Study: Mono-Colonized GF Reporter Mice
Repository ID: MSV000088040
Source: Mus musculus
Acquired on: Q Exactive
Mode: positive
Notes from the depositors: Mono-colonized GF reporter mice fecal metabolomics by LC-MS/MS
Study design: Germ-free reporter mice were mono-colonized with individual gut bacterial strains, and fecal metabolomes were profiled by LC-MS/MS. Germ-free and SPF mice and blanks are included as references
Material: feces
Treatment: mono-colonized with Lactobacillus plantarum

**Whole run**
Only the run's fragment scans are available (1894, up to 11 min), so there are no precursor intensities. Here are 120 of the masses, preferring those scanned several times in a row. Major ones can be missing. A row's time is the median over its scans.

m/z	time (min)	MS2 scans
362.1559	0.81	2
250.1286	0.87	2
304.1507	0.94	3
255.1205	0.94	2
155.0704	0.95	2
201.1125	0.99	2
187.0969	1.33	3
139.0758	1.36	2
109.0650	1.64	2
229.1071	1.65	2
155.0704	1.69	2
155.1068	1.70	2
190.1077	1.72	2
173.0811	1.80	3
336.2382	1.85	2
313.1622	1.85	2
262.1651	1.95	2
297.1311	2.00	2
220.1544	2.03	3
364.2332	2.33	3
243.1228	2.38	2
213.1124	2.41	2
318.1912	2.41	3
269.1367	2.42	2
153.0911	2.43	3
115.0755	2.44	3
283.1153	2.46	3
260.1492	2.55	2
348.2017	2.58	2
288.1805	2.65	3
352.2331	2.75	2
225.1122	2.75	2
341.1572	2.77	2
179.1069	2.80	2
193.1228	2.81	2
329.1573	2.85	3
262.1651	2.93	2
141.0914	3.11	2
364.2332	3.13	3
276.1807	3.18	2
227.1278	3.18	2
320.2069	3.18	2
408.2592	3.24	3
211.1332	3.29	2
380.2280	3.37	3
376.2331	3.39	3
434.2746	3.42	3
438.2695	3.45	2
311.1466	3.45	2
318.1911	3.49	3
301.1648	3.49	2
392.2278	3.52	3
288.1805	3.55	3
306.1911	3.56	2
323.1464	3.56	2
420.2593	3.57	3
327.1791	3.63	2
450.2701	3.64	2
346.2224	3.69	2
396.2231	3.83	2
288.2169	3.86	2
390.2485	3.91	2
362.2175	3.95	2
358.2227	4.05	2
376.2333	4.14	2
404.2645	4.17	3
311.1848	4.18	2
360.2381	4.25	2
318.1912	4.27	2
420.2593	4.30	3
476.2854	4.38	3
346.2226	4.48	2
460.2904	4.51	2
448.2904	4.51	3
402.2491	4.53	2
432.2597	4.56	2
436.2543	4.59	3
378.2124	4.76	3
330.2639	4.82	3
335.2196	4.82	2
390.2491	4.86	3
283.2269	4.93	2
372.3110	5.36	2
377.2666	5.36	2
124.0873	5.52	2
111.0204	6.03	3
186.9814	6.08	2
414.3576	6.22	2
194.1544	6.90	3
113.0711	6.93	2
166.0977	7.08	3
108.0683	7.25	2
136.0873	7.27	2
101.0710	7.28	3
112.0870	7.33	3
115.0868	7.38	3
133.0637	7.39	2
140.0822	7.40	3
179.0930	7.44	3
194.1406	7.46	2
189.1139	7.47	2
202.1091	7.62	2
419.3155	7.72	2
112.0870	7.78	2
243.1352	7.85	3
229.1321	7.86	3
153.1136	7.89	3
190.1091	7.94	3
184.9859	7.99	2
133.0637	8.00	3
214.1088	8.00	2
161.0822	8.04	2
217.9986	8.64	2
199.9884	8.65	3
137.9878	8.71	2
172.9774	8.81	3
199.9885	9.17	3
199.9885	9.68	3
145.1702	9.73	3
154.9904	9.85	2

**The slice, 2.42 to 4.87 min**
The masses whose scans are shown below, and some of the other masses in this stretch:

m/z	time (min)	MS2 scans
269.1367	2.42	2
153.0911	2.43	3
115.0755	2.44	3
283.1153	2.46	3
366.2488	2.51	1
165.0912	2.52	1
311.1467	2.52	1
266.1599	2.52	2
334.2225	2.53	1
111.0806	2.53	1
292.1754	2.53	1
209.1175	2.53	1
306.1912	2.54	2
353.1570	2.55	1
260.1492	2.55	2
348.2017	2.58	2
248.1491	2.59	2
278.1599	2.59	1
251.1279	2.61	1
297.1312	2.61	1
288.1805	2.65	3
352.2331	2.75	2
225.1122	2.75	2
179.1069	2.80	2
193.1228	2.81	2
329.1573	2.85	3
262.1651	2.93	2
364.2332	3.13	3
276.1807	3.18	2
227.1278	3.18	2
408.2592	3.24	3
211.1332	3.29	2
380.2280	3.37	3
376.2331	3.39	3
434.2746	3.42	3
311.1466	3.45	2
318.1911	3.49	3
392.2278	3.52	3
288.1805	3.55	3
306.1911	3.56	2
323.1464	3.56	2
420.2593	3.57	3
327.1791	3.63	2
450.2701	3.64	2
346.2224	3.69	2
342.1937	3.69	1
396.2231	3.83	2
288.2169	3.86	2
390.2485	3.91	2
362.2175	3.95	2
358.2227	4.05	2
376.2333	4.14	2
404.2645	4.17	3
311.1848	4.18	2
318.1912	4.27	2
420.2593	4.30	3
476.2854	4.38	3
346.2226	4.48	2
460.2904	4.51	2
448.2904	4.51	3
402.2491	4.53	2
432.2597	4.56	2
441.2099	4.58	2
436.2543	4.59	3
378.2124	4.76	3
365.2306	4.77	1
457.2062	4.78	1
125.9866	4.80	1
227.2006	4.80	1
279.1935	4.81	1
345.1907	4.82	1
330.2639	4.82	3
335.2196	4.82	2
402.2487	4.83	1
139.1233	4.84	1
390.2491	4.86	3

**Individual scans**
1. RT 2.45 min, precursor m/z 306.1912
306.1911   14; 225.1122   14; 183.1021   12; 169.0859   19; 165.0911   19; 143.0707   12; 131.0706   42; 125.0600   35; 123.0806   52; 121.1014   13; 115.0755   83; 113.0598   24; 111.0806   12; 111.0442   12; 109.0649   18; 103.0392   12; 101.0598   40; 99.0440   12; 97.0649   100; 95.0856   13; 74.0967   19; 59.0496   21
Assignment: Best ion formula, uncertain: C14H28NO6+. A better scan would help confirm this.
Annotated peaks: m/z 306.1911 C14H28NO6+ (precursor); m/z 225.1122 C12H17O4+; m/z 165.0911 C10H13O2+; m/z 143.0707 C7H11O3+ (C7H17NO3 lost); m/z 131.0706 C6H11O3+ (C8H17NO3 lost); m/z 125.0600 C7H9O2+; m/z 115.0755 C6H11O2+ (C8H17NO4 lost); m/z 113.0598 C6H9O2+ (C8H19NO4 lost); m/z 111.0806 C7H11O+ (C7H17NO5 lost); m/z 111.0442 C6H7O2+; m/z 109.0649 C7H9O+; m/z 103.0392 C4H7O3+; m/z 101.0598 C5H9O2+; m/z 99.0440 C5H7O2+; m/z 97.0649 C6H9O+; m/z 95.0856 C7H11+; m/z 74.0967 C4H12N+; m/z 59.0496 C3H7O+

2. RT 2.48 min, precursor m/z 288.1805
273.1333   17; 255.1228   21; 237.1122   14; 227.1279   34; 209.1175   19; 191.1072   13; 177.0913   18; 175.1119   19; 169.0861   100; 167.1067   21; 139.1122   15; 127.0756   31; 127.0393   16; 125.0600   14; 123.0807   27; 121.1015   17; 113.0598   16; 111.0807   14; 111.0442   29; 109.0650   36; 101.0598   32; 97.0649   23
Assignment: C14H26NO5+; most likely C14H22O5 as [M+NH4]+. No structure assigned.
Annotated peaks: m/z 227.1279 C12H19O4+ (C2H7NO lost); m/z 209.1175 C12H17O3+; m/z 191.1072 C12H15O2+; m/z 177.0913 C11H13O2+; m/z 175.1119 C12H15O+; m/z 169.0861 C9H13O3+ (C5H13NO2 lost); m/z 167.1067 C10H15O2+ (C4H11NO3 lost); m/z 139.1122 C9H15O+ (C5H11NO4 lost); m/z 127.0756 C7H11O2+ (C7H15NO3 lost); m/z 127.0393 C6H7O3+ (C8H19NO2 lost); m/z 125.0600 C7H9O2+ (C7H17NO3 lost); m/z 113.0598 C6H9O2+ (C8H17NO3 lost); m/z 111.0807 C7H11O+ (C7H15NO4 lost); m/z 111.0442 C6H7O2+ (C8H19NO3 lost); m/z 109.0650 C7H9O+ (C7H17NO4 lost); m/z 101.0598 C5H9O2+ (C9H17NO3 lost); m/z 97.0649 C6H9O+ (C8H17NO4 lost)

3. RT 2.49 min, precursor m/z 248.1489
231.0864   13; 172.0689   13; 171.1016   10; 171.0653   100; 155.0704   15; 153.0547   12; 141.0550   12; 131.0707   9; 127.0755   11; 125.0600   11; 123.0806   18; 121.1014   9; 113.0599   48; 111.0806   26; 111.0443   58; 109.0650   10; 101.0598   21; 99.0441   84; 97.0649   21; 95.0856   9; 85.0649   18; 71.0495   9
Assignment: C11H22NO5+; most likely C11H18O5 as [M+NH4]+. No structure assigned. A better scan would help confirm this.
Annotated peaks: m/z 171.1016 C9H15O3+ (C2H7NO2 lost); m/z 171.0653 C8H11O4+; m/z 155.0704 C8H11O3+; m/z 153.0547 C8H9O3+; m/z 131.0707 C6H11O3+ (C5H11NO2 lost); m/z 127.0755 C7H11O2+ (C4H11NO3 lost); m/z 125.0600 C7H9O2+; m/z 113.0599 C6H9O2+ (C5H13NO3 lost); m/z 111.0806 C7H11O+ (C4H11NO4 lost); m/z 111.0443 C6H7O2+; m/z 109.0650 C7H9O+; m/z 101.0598 C5H9O2+ (C6H13NO3 lost); m/z 99.0441 C5H7O2+ (C6H15NO3 lost); m/z 97.0649 C6H9O+ (C5H13NO4 lost); m/z 95.0856 C7H11+ (C4H11NO5 lost); m/z 85.0649 C5H9O+ (C6H13NO4 lost); m/z 71.0495 C4H7O+ (C7H15NO4 lost)

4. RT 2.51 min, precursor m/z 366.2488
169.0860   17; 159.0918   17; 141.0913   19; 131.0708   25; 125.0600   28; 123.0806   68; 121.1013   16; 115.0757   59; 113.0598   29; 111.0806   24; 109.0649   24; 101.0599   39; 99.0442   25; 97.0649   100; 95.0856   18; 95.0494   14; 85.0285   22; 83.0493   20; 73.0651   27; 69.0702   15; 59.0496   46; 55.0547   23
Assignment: C17H36NO7+; most likely C17H32O7 as [M+NH4]+. No structure assigned.
Annotated peaks: m/z 169.0860 C9H13O3+; m/z 141.0913 C8H13O2+; m/z 131.0708 C6H11O3+; m/z 125.0600 C7H9O2+; m/z 115.0757 C6H11O2+; m/z 113.0598 C6H9O2+; m/z 111.0806 C7H11O+; m/z 109.0649 C7H9O+; m/z 101.0599 C5H9O2+; m/z 99.0442 C5H7O2+; m/z 97.0649 C6H9O+; m/z 95.0856 C7H11+; m/z 95.0494 C6H7O+; m/z 85.0285 C4H5O2+; m/z 83.0493 C5H7O+; m/z 73.0651 C4H9O+; m/z 69.0702 C5H9+; m/z 59.0496 C3H7O+; m/z 55.0547 C4H7+

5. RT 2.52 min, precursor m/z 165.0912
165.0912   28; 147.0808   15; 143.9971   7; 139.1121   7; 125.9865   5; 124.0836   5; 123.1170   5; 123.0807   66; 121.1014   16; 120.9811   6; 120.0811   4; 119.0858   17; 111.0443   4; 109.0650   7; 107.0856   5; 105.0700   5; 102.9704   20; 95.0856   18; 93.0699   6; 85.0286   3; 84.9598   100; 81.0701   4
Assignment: Composition C10H13O2+; not identified further.
Annotated peaks: m/z 165.0912 C10H13O2+ (precursor); m/z 147.0808 C10H11O+ (H2O lost); m/z 119.0858 C9H11+ (CH2O2 lost); m/z 109.0650 C7H9O+ (C3H4O lost); m/z 107.0856 C8H11+ (C2H2O2 lost); m/z 105.0700 C8H9+ (C2H4O2 lost); m/z 95.0856 C7H11+ (C3H2O2 lost); m/z 93.0699 C7H9+ (C3H4O2 lost); m/z 81.0701 C6H9+ (C4H4O2 lost)

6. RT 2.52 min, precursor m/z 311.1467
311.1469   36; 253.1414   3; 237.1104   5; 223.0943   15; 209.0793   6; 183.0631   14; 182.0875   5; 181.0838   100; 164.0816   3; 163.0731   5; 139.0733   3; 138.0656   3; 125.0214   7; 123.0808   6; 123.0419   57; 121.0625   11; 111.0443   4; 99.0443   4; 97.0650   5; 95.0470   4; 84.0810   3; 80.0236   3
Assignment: Best ion formula, uncertain: C14H24NaO6+.
Annotated peaks: m/z 311.1469 C14H24NaO6+ (precursor); m/z 237.1104 C11H18NaO4+ (C3H6O2 lost); m/z 223.0943 C10H16NaO4+ (C4H8O2 lost); m/z 209.0793 C9H14NaO4+ (C5H10O2 lost); m/z 183.0631 C7H12NaO4+ (C7H12O2 lost); m/z 181.0838 C8H14NaO3+ (C6H10O3 lost); m/z 163.0731 C8H12NaO2+ (C6H12O4 lost); m/z 125.0214 C4H6NaO3+ (C10H18O3 lost); m/z 123.0419 C5H8NaO2+ (C9H16O4 lost); m/z 121.0625 C6H10NaO+ (C8H14O5 lost); m/z 99.0443 C5H7O2+; m/z 97.0650 C6H9O+

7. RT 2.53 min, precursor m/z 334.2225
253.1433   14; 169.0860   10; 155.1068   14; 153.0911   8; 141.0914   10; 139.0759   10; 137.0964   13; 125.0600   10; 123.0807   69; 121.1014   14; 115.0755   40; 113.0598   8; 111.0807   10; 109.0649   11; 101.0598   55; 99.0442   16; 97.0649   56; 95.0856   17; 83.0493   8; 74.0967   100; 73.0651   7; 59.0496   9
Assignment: Best ion formula, uncertain: C16H32NO6+.
Annotated peaks: m/z 253.1433 C14H21O4+; m/z 169.0860 C9H13O3+; m/z 155.1068 C9H15O2+ (C7H17NO4 lost); m/z 153.0911 C9H13O2+; m/z 141.0914 C8H13O2+ (C8H19NO4 lost); m/z 139.0759 C8H11O2+; m/z 137.0964 C9H13O+; m/z 125.0600 C7H9O2+; m/z 115.0755 C6H11O2+; m/z 113.0598 C6H9O2+; m/z 111.0807 C7H11O+; m/z 109.0649 C7H9O+; m/z 101.0598 C5H9O2+; m/z 99.0442 C5H7O2+; m/z 97.0649 C6H9O+; m/z 95.0856 C7H11+; m/z 83.0493 C5H7O+; m/z 73.0651 C4H9O+; m/z 59.0496 C3H7O+

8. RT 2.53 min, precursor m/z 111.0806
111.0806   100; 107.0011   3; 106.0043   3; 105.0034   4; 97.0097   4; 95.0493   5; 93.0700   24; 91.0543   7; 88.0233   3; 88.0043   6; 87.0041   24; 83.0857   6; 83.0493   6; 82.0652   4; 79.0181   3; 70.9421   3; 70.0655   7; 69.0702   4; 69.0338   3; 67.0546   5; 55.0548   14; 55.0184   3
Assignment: Precursor loses H2O to 93.0700, CO to 83.0857, C2H4 to 83.0493, C2H2O to 69.0702. Low-mass fragments fit 95.0493 C6H7O+, 93.0700 C7H9+, 83.0857 C6H11+, 83.0493 C5H7O+, 82.0652 C5H8N+, 70.0655 C4H8N+, 69.0702 C5H9+, 69.0338 C4H5O+, 67.0546 C5H7+, 55.0548 C4H7+, 55.0184 C3H3O+. Often a marker: 70.0655 (proline immonium); isomers are possible.

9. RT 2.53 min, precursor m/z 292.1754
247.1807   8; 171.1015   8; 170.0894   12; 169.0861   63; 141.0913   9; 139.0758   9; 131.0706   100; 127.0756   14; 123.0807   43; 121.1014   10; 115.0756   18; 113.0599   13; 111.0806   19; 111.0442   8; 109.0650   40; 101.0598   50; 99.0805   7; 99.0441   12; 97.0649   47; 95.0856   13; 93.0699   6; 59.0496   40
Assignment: C13H26NO6+; most likely C13H22O6 as [M+NH4]+. No structure assigned.
Annotated peaks: m/z 171.1015 C9H15O3+ (C4H11NO3 lost); m/z 141.0913 C8H13O2+ (C5H13NO4 lost); m/z 139.0758 C8H11O2+; m/z 131.0706 C6H11O3+ (C7H15NO3 lost); m/z 127.0756 C7H11O2+ (C6H15NO4 lost); m/z 115.0756 C6H11O2+ (C7H15NO4 lost); m/z 113.0599 C6H9O2+ (C7H17NO4 lost); m/z 111.0806 C7H11O+ (C6H15NO5 lost); m/z 111.0442 C6H7O2+; m/z 109.0650 C7H9O+; m/z 101.0598 C5H9O2+ (C8H17NO4 lost); m/z 99.0805 C6H11O+ (C7H15NO5 lost); m/z 99.0441 C5H7O2+ (C8H19NO4 lost); m/z 97.0649 C6H9O+ (C7H17NO5 lost); m/z 95.0856 C7H11+ (C6H15NO6 lost); m/z 93.0699 C7H9+; m/z 59.0496 C3H7O+

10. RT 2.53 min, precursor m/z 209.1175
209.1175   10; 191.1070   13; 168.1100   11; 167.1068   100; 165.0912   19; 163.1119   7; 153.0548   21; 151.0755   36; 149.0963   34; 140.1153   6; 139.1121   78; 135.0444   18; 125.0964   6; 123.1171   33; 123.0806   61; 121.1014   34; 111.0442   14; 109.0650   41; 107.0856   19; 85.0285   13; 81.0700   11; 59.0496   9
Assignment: Composition C12H17O3+; not identified further.
Annotated peaks: m/z 209.1175 C12H17O3+ (precursor); m/z 191.1070 C12H15O2+ (H2O lost); m/z 167.1068 C10H15O2+ (C2H2O lost); m/z 165.0912 C10H13O2+ (C2H4O lost); m/z 163.1119 C11H15O+ (CH2O2 lost); m/z 153.0548 C8H9O3+ (C4H8 lost); m/z 151.0755 C9H11O2+ (C3H6O lost); m/z 149.0963 C10H13O+ (C2H4O2 lost); m/z 139.1121 C9H15O+ (C3H2O2 lost); m/z 135.0444 C8H7O2+ (C4H10O lost); m/z 125.0964 C8H13O+ (C4H4O2 lost); m/z 123.1171 C9H15+ (C3H2O3 lost); m/z 111.0442 C6H7O2+ (C6H10O lost); m/z 109.0650 C7H9O+ (C5H8O2 lost); m/z 107.0856 C8H11+ (C4H6O3 lost); m/z 85.0285 C4H5O2+ (C8H12O lost); m/z 81.0700 C6H9+ (C6H8O3 lost); m/z 59.0496 C3H7O+ (C9H10O2 lost)

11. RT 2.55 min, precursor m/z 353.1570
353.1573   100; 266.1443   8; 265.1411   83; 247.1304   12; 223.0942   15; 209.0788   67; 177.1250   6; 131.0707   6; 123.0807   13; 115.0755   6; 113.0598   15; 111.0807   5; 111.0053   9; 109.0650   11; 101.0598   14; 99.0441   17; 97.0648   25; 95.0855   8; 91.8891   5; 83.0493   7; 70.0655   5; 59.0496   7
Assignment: Best ion formula, uncertain: C16H26NaO7+.
Annotated peaks: m/z 353.1573 C16H26NaO7+ (precursor); m/z 265.1411 C13H22NaO4+ (C3H4O3 lost); m/z 247.1304 C13H20NaO3+ (C3H6O4 lost); m/z 223.0942 C10H16NaO4+ (C6H10O3 lost); m/z 209.0788 C9H14NaO4+ (C7H12O3 lost); m/z 177.1250 C10H18NaO+ (C6H8O6 lost); m/z 131.0707 C6H11O3+; m/z 115.0755 C6H11O2+; m/z 113.0598 C6H9O2+; m/z 111.0807 C7H11O+; m/z 111.0053 C3H4NaO3+; m/z 109.0650 C7H9O+; m/z 101.0598 C5H9O2+; m/z 99.0441 C5H7O2+; m/z 97.0648 C6H9O+; m/z 95.0855 C7H11+; m/z 83.0493 C5H7O+; m/z 59.0496 C3H7O+

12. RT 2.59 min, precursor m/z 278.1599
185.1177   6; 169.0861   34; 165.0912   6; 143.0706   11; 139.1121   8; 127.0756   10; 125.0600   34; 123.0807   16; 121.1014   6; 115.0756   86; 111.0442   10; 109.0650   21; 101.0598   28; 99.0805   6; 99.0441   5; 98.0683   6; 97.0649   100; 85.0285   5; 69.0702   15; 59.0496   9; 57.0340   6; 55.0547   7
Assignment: C12H24NO6+; most likely C12H20O6 as [M+NH4]+. No structure assigned.
Annotated peaks: m/z 185.1177 C10H17O3+ (C2H7NO3 lost); m/z 169.0861 C9H13O3+; m/z 165.0912 C10H13O2+; m/z 143.0706 C7H11O3+ (C5H13NO3 lost); m/z 139.1121 C9H15O+ (C3H9NO5 lost); m/z 127.0756 C7H11O2+ (C5H13NO4 lost); m/z 125.0600 C7H9O2+; m/z 115.0756 C6H11O2+ (C6H13NO4 lost); m/z 111.0442 C6H7O2+; m/z 109.0650 C7H9O+; m/z 101.0598 C5H9O2+ (C7H15NO4 lost); m/z 99.0805 C6H11O+ (C6H13NO5 lost); m/z 99.0441 C5H7O2+ (C7H17NO4 lost); m/z 97.0649 C6H9O+ (C6H15NO5 lost); m/z 85.0285 C4H5O2+ (C8H19NO4 lost); m/z 69.0702 C5H9+; m/z 59.0496 C3H7O+; m/z 57.0340 C3H5O+; m/z 55.0547 C4H7+

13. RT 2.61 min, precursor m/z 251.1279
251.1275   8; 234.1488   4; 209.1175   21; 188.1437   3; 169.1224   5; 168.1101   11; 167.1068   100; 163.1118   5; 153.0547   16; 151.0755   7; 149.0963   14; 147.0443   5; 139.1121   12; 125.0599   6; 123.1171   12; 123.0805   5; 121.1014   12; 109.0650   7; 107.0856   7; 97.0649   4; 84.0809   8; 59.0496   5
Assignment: C14H19O4+; most likely C14H18O4 as [M+H]+. No structure assigned.
Annotated peaks: m/z 251.1275 C14H19O4+ (precursor); m/z 209.1175 C12H17O3+ (C2H2O lost); m/z 169.1224 C10H17O2+ (C4H2O2 lost); m/z 167.1068 C10H15O2+ (C4H4O2 lost); m/z 163.1118 C11H15O+ (C3H4O3 lost); m/z 153.0547 C8H9O3+ (C6H10O lost); m/z 151.0755 C9H11O2+ (C5H8O2 lost); m/z 149.0963 C10H13O+ (C4H6O3 lost); m/z 147.0443 C9H7O2+ (C5H12O2 lost); m/z 139.1121 C9H15O+ (C5H4O3 lost); m/z 125.0599 C7H9O2+ (C7H10O2 lost); m/z 123.1171 C9H15+ (C5H4O4 lost); m/z 109.0650 C7H9O+ (C7H10O3 lost); m/z 107.0856 C8H11+ (C6H8O4 lost); m/z 59.0496 C3H7O+ (C11H12O3 lost)

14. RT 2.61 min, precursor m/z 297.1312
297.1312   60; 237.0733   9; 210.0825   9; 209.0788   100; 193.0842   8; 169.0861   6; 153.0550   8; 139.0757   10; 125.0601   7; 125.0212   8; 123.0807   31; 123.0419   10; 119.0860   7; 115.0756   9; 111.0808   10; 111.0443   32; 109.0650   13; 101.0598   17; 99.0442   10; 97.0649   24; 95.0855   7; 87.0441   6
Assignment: Appears at about the same time as scan 9, and the two masses fit one molecule, C13H22O6, as [M+NH4]+ there and [M+Na]+ here. The ion is then C13H22NaO6+.
Annotated peaks: m/z 297.1312 C13H22NaO6+ (precursor); m/z 237.0733 C10H14NaO5+ (C3H8O lost); m/z 209.0788 C9H14NaO4+ (C4H8O2 lost); m/z 193.0842 C9H14NaO3+ (C4H8O3 lost); m/z 169.0861 C9H13O3+ (C4H9NaO3 lost); m/z 153.0550 C8H9O3+; m/z 139.0757 C8H11O2+ (C5H11NaO4 lost); m/z 125.0601 C7H9O2+ (C6H13NaO4 lost); m/z 125.0212 C4H6NaO3+ (C9H16O3 lost); m/z 123.0419 C5H8NaO2+ (C8H14O4 lost); m/z 119.0860 C9H11+; m/z 115.0756 C6H11O2+ (C7H11NaO4 lost); m/z 111.0808 C7H11O+ (C6H11NaO5 lost); m/z 111.0443 C6H7O2+ (C7H15NaO4 lost); m/z 109.0650 C7H9O+ (C6H13NaO5 lost); m/z 101.0598 C5H9O2+ (C8H13NaO4 lost); m/z 99.0442 C5H7O2+ (C8H15NaO4 lost); m/z 97.0649 C6H9O+; m/z 95.0855 C7H11+; m/z 87.0441 C4H7O2+

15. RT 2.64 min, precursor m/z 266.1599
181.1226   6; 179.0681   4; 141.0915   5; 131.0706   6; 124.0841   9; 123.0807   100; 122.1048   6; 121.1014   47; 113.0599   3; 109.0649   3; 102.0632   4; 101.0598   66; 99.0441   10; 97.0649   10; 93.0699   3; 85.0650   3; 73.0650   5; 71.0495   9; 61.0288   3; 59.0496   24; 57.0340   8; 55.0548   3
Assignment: C11H24NO6+; most likely C11H20O6 as [M+NH4]+. No structure assigned.
Annotated peaks: m/z 141.0915 C8H13O2+; m/z 131.0706 C6H11O3+ (C5H13NO3 lost); m/z 101.0598 C5H9O2+ (C6H15NO4 lost); m/z 99.0441 C5H7O2+; m/z 97.0649 C6H9O+; m/z 73.0650 C4H9O+ (C7H15NO5 lost); m/z 71.0495 C4H7O+ (C7H17NO5 lost); m/z 59.0496 C3H7O+; m/z 57.0340 C3H5O+

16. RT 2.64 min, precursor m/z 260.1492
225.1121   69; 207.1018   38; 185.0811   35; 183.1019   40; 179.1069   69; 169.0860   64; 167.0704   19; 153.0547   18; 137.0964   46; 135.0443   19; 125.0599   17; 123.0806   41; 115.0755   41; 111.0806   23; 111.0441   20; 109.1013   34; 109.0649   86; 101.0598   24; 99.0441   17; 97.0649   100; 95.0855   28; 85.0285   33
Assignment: Composition C12H22NO5+; not identified further.
Annotated peaks: m/z 225.1121 C12H17O4+ (H2O + NH3 lost); m/z 207.1018 C12H15O3+ (2 H2O + NH3 lost); m/z 185.0811 C9H13O4+ (C3H9NO lost); m/z 183.1019 C10H15O3+ (C2H7NO2 lost); m/z 179.1069 C11H15O2+; m/z 169.0860 C9H13O3+ (C3H9NO2 lost); m/z 167.0704 C9H11O3+; m/z 137.0964 C9H13O+ (C3H9NO4 lost); m/z 135.0443 C8H7O2+; m/z 125.0599 C7H9O2+ (C5H13NO3 lost); m/z 115.0755 C6H11O2+ (C6H11NO3 lost); m/z 111.0806 C7H11O+ (C5H11NO4 lost); m/z 111.0441 C6H7O2+ (C6H15NO3 lost); m/z 109.1013 C8H13+ (C4H9NO5 lost); m/z 109.0649 C7H9O+ (C5H13NO4 lost); m/z 101.0598 C5H9O2+ (C7H13NO3 lost); m/z 99.0441 C5H7O2+ (C7H15NO3 lost); m/z 97.0649 C6H9O+ (C6H13NO4 lost); m/z 95.0855 C7H11+ (C5H11NO5 lost); m/z 85.0285 C4H5O2+ (C8H17NO3 lost)

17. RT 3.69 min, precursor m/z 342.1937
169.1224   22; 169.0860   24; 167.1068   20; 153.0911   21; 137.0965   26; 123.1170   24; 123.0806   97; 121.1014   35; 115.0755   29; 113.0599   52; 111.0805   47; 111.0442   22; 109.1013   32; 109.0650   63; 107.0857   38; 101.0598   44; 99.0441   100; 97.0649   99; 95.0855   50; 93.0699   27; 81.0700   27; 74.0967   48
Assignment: Low-mass fragments fit 169.1224 C10H17O2+, 137.0965 C9H13O+, 123.1170 C9H15+, 115.0755 C6H11O2+, 113.0599 C6H9O2+, 111.0805 C7H11O+, 111.0442 C6H7O2+, 109.1013 C8H13+, 109.0650 C7H9O+, 107.0857 C8H11+, 101.0598 C5H9O2+, 99.0441 C5H7O2+, 97.0649 C6H9O+, 95.0855 C7H11+, 93.0699 C7H9+, 81.0700 C6H9+, 74.0967 C4H12N+.

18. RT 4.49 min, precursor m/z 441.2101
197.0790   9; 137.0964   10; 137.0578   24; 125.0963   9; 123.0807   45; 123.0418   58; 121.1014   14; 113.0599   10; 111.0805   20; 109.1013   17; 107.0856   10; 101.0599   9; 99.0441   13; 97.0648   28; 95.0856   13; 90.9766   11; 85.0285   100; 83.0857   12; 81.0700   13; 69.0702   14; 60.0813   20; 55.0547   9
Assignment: Best ion formula, uncertain: C20H34NaO9+.
Annotated peaks: m/z 197.0790 C8H14NaO4+; m/z 137.0964 C9H13O+; m/z 137.0578 C6H10NaO2+; m/z 125.0963 C8H13O+; m/z 123.0418 C5H8NaO2+; m/z 113.0599 C6H9O2+; m/z 111.0805 C7H11O+; m/z 109.1013 C8H13+; m/z 107.0856 C8H11+; m/z 101.0599 C5H9O2+; m/z 99.0441 C5H7O2+; m/z 97.0648 C6H9O+; m/z 95.0856 C7H11+; m/z 85.0285 C4H5O2+; m/z 83.0857 C6H11+; m/z 81.0700 C6H9+; m/z 69.0702 C5H9+; m/z 55.0547 C4H7+

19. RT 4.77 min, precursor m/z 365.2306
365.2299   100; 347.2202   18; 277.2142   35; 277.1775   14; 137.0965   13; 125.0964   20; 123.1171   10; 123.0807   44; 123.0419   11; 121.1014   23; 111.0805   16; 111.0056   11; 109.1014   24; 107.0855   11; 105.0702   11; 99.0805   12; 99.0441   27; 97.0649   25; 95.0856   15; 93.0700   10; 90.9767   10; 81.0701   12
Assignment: Best ion formula, uncertain: C19H34NaO5+.
Annotated peaks: m/z 365.2299 C19H34NaO5+ (precursor); m/z 347.2202 C19H32NaO4+ (H2O lost); m/z 277.2142 C16H30NaO2+ (C3H4O3 lost); m/z 277.1775 C15H26NaO3+ (C4H8O2 lost); m/z 137.0965 C9H13O+; m/z 125.0964 C8H13O+; m/z 123.1171 C9H15+; m/z 123.0419 C5H8NaO2+; m/z 111.0805 C7H11O+; m/z 111.0056 C3H4NaO3+; m/z 109.1014 C8H13+; m/z 107.0855 C8H11+; m/z 105.0702 C8H9+; m/z 99.0805 C6H11O+; m/z 99.0441 C5H7O2+; m/z 97.0649 C6H9O+; m/z 95.0856 C7H11+; m/z 93.0700 C7H9+; m/z 81.0701 C6H9+
Candidates for C19H34O5 [M+Na]+, with the chance of each: CCC1OC(=O)CC(O)C(C)C(O)C(C)CCC(=O)C(C)CC1C 12%; CC1CCCOC(=O)CC(O)C(C)C(=O)C(C)C(O)C(C)CCC1 3%; CC1CCCC(O)CCCOC(=O)CC(O)C(C)(C)C(=O)C(C)C1 3%; other 82%

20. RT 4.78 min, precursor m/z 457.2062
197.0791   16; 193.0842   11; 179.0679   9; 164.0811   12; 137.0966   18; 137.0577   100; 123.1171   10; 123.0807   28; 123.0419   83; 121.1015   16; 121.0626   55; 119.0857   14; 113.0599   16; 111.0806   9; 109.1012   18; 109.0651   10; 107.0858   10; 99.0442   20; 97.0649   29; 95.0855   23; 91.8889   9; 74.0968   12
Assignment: Low-mass fragments fit 137.0966 C9H13O+, 123.1171 C9H15+, 119.0857 C9H11+, 113.0599 C6H9O2+, 111.0806 C7H11O+, 109.1012 C8H13+, 109.0651 C7H9O+, 107.0858 C8H11+, 99.0442 C5H7O2+, 97.0649 C6H9O+, 95.0855 C7H11+, 74.0968 C4H12N+.

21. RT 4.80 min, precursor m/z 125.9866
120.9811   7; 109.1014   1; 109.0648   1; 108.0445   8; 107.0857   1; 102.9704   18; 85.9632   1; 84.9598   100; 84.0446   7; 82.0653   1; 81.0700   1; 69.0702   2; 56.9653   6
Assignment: Likely calcium adduct ion: CaC3H4NO2+.

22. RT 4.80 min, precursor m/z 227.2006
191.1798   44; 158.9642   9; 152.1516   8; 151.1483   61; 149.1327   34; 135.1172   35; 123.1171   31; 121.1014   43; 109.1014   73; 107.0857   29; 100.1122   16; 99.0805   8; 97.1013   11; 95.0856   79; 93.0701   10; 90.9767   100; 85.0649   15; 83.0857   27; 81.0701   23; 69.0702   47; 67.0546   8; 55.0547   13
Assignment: C14H27O2+; most likely C14H26O2 as [M+H]+. No structure assigned.
Annotated peaks: m/z 191.1798 C14H23+ (2 H2O lost); m/z 151.1483 C11H19+ (C3H8O2 lost); m/z 149.1327 C11H17+; m/z 123.1171 C9H15+ (C5H12O2 lost); m/z 109.1014 C8H13+ (C6H14O2 lost); m/z 107.0857 C8H11+; m/z 99.0805 C6H11O+ (C8H16O lost); m/z 97.1013 C7H13+ (C7H14O2 lost); m/z 95.0856 C7H11+ (C7H16O2 lost); m/z 93.0701 C7H9+; m/z 85.0649 C5H9O+ (C9H18O lost); m/z 83.0857 C6H11+ (C8H16O2 lost); m/z 81.0701 C6H9+ (C8H18O2 lost); m/z 69.0702 C5H9+ (C9H18O2 lost); m/z 67.0546 C5H7+ (C9H20O2 lost); m/z 55.0547 C4H7+ (C10H20O2 lost)

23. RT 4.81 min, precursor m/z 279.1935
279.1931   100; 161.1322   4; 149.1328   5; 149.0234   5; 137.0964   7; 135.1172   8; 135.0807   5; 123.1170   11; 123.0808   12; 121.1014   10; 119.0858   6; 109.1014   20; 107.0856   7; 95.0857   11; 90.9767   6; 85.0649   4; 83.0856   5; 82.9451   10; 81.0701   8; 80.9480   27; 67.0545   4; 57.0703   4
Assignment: C15H28NaO3+; most likely C15H28O3 as [M+Na]+. No structure assigned. This ion alone may not settle the call.
Annotated peaks: m/z 279.1931 C15H28NaO3+ (precursor); m/z 161.1322 C12H17+; m/z 149.1328 C11H17+; m/z 137.0964 C9H13O+; m/z 135.1172 C10H15+; m/z 135.0807 C9H11O+; m/z 123.1170 C9H15+ (C6H13NaO3 lost); m/z 119.0858 C9H11+; m/z 109.1014 C8H13+ (C7H15NaO3 lost); m/z 107.0856 C8H11+; m/z 95.0857 C7H11+ (C8H17NaO3 lost); m/z 85.0649 C5H9O+ (C10H19NaO2 lost); m/z 83.0856 C6H11+ (C9H17NaO3 lost); m/z 81.0701 C6H9+ (C9H19NaO3 lost); m/z 67.0545 C5H7+; m/z 57.0703 C4H9+

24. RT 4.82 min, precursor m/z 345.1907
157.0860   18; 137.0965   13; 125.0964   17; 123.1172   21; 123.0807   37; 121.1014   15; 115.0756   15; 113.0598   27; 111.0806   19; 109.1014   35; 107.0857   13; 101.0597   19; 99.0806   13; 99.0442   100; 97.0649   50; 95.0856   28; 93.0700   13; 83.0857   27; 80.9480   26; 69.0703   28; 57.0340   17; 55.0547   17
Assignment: Best ion formula, uncertain: C17H29O7+.
Annotated peaks: m/z 157.0860 C8H13O3+ (C9H16O4 lost); m/z 137.0965 C9H13O+; m/z 125.0964 C8H13O+; m/z 123.1172 C9H15+; m/z 115.0756 C6H11O2+; m/z 113.0598 C6H9O2+; m/z 111.0806 C7H11O+; m/z 109.1014 C8H13+; m/z 107.0857 C8H11+; m/z 101.0597 C5H9O2+; m/z 99.0806 C6H11O+; m/z 99.0442 C5H7O2+; m/z 97.0649 C6H9O+; m/z 95.0856 C7H11+; m/z 93.0700 C7H9+; m/z 83.0857 C6H11+; m/z 69.0703 C5H9+; m/z 57.0340 C3H5O+; m/z 55.0547 C4H7+

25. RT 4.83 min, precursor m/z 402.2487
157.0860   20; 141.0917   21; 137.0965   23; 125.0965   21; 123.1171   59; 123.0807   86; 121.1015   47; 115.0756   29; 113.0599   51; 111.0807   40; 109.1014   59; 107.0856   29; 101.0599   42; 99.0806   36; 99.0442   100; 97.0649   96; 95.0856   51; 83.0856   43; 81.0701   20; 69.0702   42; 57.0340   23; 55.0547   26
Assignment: Best ion formula, uncertain: C20H36NO7+.
Annotated peaks: m/z 157.0860 C8H13O3+; m/z 141.0917 C8H13O2+; m/z 137.0965 C9H13O+; m/z 125.0965 C8H13O+; m/z 123.1171 C9H15+; m/z 115.0756 C6H11O2+; m/z 113.0599 C6H9O2+; m/z 111.0807 C7H11O+; m/z 109.1014 C8H13+; m/z 107.0856 C8H11+; m/z 101.0599 C5H9O2+; m/z 99.0806 C6H11O+; m/z 99.0442 C5H7O2+; m/z 97.0649 C6H9O+; m/z 95.0856 C7H11+; m/z 83.0856 C6H11+; m/z 81.0701 C6H9+; m/z 69.0702 C5H9+; m/z 57.0340 C3H5O+; m/z 55.0547 C4H7+

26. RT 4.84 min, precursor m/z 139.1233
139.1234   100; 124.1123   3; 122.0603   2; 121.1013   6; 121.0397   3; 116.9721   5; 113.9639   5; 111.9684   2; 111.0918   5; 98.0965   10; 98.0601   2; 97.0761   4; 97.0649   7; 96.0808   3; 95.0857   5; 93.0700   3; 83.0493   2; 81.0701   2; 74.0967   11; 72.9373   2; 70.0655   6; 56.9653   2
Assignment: Best ion formula, uncertain: C8H15N2+. This spectrum alone may not be enough to confirm it.
Annotated peaks: m/z 139.1234 C8H15N2+ (precursor); m/z 111.0918 C6H11N2+ (C2H4 lost); m/z 98.0965 C6H12N+ (C2H3N lost); m/z 97.0761 C5H9N2+ (C3H6 lost); m/z 96.0808 C6H10N+ (C2H5N lost); m/z 95.0857 C7H11+ (CH4N2 lost); m/z 93.0700 C7H9+ (CH6N2 lost); m/z 81.0701 C6H9+ (C2H6N2 lost); m/z 74.0967 C4H12N+ (C4H3N lost); m/z 70.0655 C4H8N+ (C4H7N lost)

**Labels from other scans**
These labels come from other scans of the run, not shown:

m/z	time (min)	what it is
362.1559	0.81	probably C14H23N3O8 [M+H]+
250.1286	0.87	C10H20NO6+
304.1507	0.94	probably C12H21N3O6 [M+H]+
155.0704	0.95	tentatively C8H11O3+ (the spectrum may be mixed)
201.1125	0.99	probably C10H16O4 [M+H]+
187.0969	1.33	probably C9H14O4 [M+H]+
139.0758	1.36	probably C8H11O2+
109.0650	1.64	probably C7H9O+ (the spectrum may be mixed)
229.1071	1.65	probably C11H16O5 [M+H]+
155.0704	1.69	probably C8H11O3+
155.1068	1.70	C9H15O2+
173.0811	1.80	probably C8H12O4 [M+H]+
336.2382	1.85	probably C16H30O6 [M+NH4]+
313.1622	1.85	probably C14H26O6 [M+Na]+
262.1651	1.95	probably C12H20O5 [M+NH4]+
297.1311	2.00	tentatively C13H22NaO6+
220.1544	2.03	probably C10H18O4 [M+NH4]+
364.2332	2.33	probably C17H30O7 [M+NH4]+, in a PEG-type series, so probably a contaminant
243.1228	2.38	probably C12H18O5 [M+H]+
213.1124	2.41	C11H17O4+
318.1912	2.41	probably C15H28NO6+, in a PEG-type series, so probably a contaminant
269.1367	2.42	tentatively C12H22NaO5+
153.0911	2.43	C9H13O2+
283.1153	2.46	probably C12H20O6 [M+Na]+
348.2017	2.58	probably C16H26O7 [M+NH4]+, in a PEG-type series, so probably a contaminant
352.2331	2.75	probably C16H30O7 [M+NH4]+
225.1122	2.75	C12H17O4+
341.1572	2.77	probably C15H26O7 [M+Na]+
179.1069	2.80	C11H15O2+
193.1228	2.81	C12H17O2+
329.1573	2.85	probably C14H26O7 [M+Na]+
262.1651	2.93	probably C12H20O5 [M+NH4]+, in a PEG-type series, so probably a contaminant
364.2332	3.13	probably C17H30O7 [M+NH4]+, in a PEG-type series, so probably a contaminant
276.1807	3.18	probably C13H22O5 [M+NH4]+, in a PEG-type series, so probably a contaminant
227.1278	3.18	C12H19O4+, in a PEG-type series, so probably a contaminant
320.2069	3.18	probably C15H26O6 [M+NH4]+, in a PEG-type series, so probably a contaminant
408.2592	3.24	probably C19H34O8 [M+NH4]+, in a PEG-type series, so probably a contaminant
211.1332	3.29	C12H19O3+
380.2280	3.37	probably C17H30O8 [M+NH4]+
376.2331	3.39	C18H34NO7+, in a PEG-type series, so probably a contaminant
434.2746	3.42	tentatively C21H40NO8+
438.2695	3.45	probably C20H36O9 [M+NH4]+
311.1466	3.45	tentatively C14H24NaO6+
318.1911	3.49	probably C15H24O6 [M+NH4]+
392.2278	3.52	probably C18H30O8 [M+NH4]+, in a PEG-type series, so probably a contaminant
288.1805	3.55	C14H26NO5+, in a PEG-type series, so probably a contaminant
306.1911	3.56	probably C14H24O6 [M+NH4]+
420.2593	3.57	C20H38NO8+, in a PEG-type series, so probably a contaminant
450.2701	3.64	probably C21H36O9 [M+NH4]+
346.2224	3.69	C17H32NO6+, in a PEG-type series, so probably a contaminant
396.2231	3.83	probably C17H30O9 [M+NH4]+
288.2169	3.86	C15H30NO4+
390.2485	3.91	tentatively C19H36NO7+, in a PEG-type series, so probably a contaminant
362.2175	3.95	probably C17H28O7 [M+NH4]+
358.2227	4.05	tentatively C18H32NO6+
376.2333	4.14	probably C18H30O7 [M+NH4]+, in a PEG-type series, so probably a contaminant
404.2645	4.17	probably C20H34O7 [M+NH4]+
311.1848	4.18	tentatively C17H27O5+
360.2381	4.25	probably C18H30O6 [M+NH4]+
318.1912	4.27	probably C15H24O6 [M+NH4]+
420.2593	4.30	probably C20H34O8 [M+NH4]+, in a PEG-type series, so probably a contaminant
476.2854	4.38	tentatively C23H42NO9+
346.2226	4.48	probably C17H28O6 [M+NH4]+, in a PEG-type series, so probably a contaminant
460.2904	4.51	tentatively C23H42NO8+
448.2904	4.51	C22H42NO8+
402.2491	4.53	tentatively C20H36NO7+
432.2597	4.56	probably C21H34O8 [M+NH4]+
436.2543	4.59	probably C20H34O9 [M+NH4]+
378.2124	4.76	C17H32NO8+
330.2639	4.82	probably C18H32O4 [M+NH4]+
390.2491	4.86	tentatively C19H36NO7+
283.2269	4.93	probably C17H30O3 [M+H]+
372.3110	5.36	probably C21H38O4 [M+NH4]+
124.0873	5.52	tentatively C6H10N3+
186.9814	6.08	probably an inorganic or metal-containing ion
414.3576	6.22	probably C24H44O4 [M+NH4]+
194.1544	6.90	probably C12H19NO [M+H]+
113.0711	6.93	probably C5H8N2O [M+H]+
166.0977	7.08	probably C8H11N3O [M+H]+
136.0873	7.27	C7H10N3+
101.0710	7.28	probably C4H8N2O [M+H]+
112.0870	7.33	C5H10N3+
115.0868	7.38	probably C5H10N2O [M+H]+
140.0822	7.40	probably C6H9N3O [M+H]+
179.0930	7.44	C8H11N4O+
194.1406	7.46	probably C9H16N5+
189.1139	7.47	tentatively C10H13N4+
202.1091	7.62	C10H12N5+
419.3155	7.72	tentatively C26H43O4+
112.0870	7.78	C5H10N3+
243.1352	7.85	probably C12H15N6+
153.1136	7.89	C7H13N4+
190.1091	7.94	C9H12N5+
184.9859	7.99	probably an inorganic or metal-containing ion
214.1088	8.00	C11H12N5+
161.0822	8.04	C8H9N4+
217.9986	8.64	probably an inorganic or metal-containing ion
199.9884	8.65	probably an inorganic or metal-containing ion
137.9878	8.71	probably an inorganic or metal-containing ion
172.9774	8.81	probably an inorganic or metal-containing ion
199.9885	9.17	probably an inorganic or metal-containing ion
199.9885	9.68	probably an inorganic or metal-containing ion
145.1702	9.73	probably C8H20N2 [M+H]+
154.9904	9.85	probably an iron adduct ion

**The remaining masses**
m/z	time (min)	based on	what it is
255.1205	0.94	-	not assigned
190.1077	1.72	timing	probably [M+NH4]+ of the molecule that gives 173.0811 (C8H12O4)
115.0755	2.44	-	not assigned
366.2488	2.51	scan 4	probably C17H32O7 [M+NH4]+
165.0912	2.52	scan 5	C10H13O2+
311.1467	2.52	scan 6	tentatively C14H24NaO6+, in a PEG-type series, so probably a contaminant
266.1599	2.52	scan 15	probably C11H20O6 [M+NH4]+
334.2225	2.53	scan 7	tentatively C16H32NO6+
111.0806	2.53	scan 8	not assigned
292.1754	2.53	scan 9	probably C13H22O6 [M+NH4]+
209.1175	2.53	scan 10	C12H17O3+
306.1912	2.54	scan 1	tentatively C14H28NO6+
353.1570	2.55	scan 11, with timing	probably [M+Na]+ of the molecule that gives 348.2017 (C16H26O7), in a PEG-type series, so probably a contaminant
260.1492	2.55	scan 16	C12H22NO5+, in a PEG-type series, so probably a contaminant
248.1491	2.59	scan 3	probably C11H18O5 [M+NH4]+
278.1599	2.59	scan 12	probably C12H20O6 [M+NH4]+
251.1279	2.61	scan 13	probably C14H18O4 [M+H]+
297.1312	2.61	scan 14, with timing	probably [M+Na]+ of the molecule that gives 292.1754 (C13H22O6)
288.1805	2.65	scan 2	probably C14H22O5 [M+NH4]+, in a PEG-type series, so probably a contaminant
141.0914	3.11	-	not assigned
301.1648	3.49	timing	probably [M+H]+ of the molecule that gives 318.1911 (C15H24O6)
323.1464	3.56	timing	probably [M+Na]+ of the molecule that gives 318.1911 (C15H24O6)
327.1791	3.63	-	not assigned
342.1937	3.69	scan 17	not assigned
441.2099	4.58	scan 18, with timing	probably [M+Na]+ of the molecule that gives 436.2543 (C20H34O9)
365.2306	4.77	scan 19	tentatively C19H34NaO5+
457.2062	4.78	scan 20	not assigned
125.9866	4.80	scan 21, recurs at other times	probably a calcium adduct ion (perhaps background, or a peak's tail)
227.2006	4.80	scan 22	probably C14H26O2 [M+H]+
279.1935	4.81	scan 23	probably C15H28O3 [M+Na]+
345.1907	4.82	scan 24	tentatively C17H29O7+
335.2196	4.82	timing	probably [M+Na]+ of the molecule that gives 330.2639 (C18H32O4)
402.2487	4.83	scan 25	tentatively C20H36NO7+
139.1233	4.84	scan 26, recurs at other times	tentatively C8H15N2+ (perhaps background, or a peak's tail)
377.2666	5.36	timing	probably [M+Na]+ of the molecule that gives 372.3110 (C21H38O4)
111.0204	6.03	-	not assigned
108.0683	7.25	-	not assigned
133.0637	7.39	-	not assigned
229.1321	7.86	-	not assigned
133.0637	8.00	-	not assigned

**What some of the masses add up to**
- At 1.80 min, 2 masses probably come from one molecule, C8H12O4: 173.0811 [M+H]+ and 190.1077 [M+NH4]+.
- At 2.53 min, 2 masses probably come from one molecule, C13H22O6: 292.1754 [M+NH4]+ and 297.1312 [M+Na]+.
- At 2.58 min, 2 masses probably come from one molecule, C16H26O7, in a PEG-type series, so probably a contaminant: 348.2017 [M+NH4]+ and 353.1570 [M+Na]+.
- At 3.49 min, 3 masses probably come from one molecule, C15H24O6: 318.1911 [M+NH4]+, 301.1648 [M+H]+ and 323.1464 [M+Na]+.
- At 4.59 min, 2 masses probably come from one molecule, C20H34O9: 436.2543 [M+NH4]+ and 441.2099 [M+Na]+.
- At 4.82 min, 2 masses probably come from one molecule, C18H32O4: 330.2639 [M+NH4]+ and 335.2196 [M+Na]+.
- At 5.36 min, 2 masses probably come from one molecule, C21H38O4: 372.3110 [M+NH4]+ and 377.2666 [M+Na]+.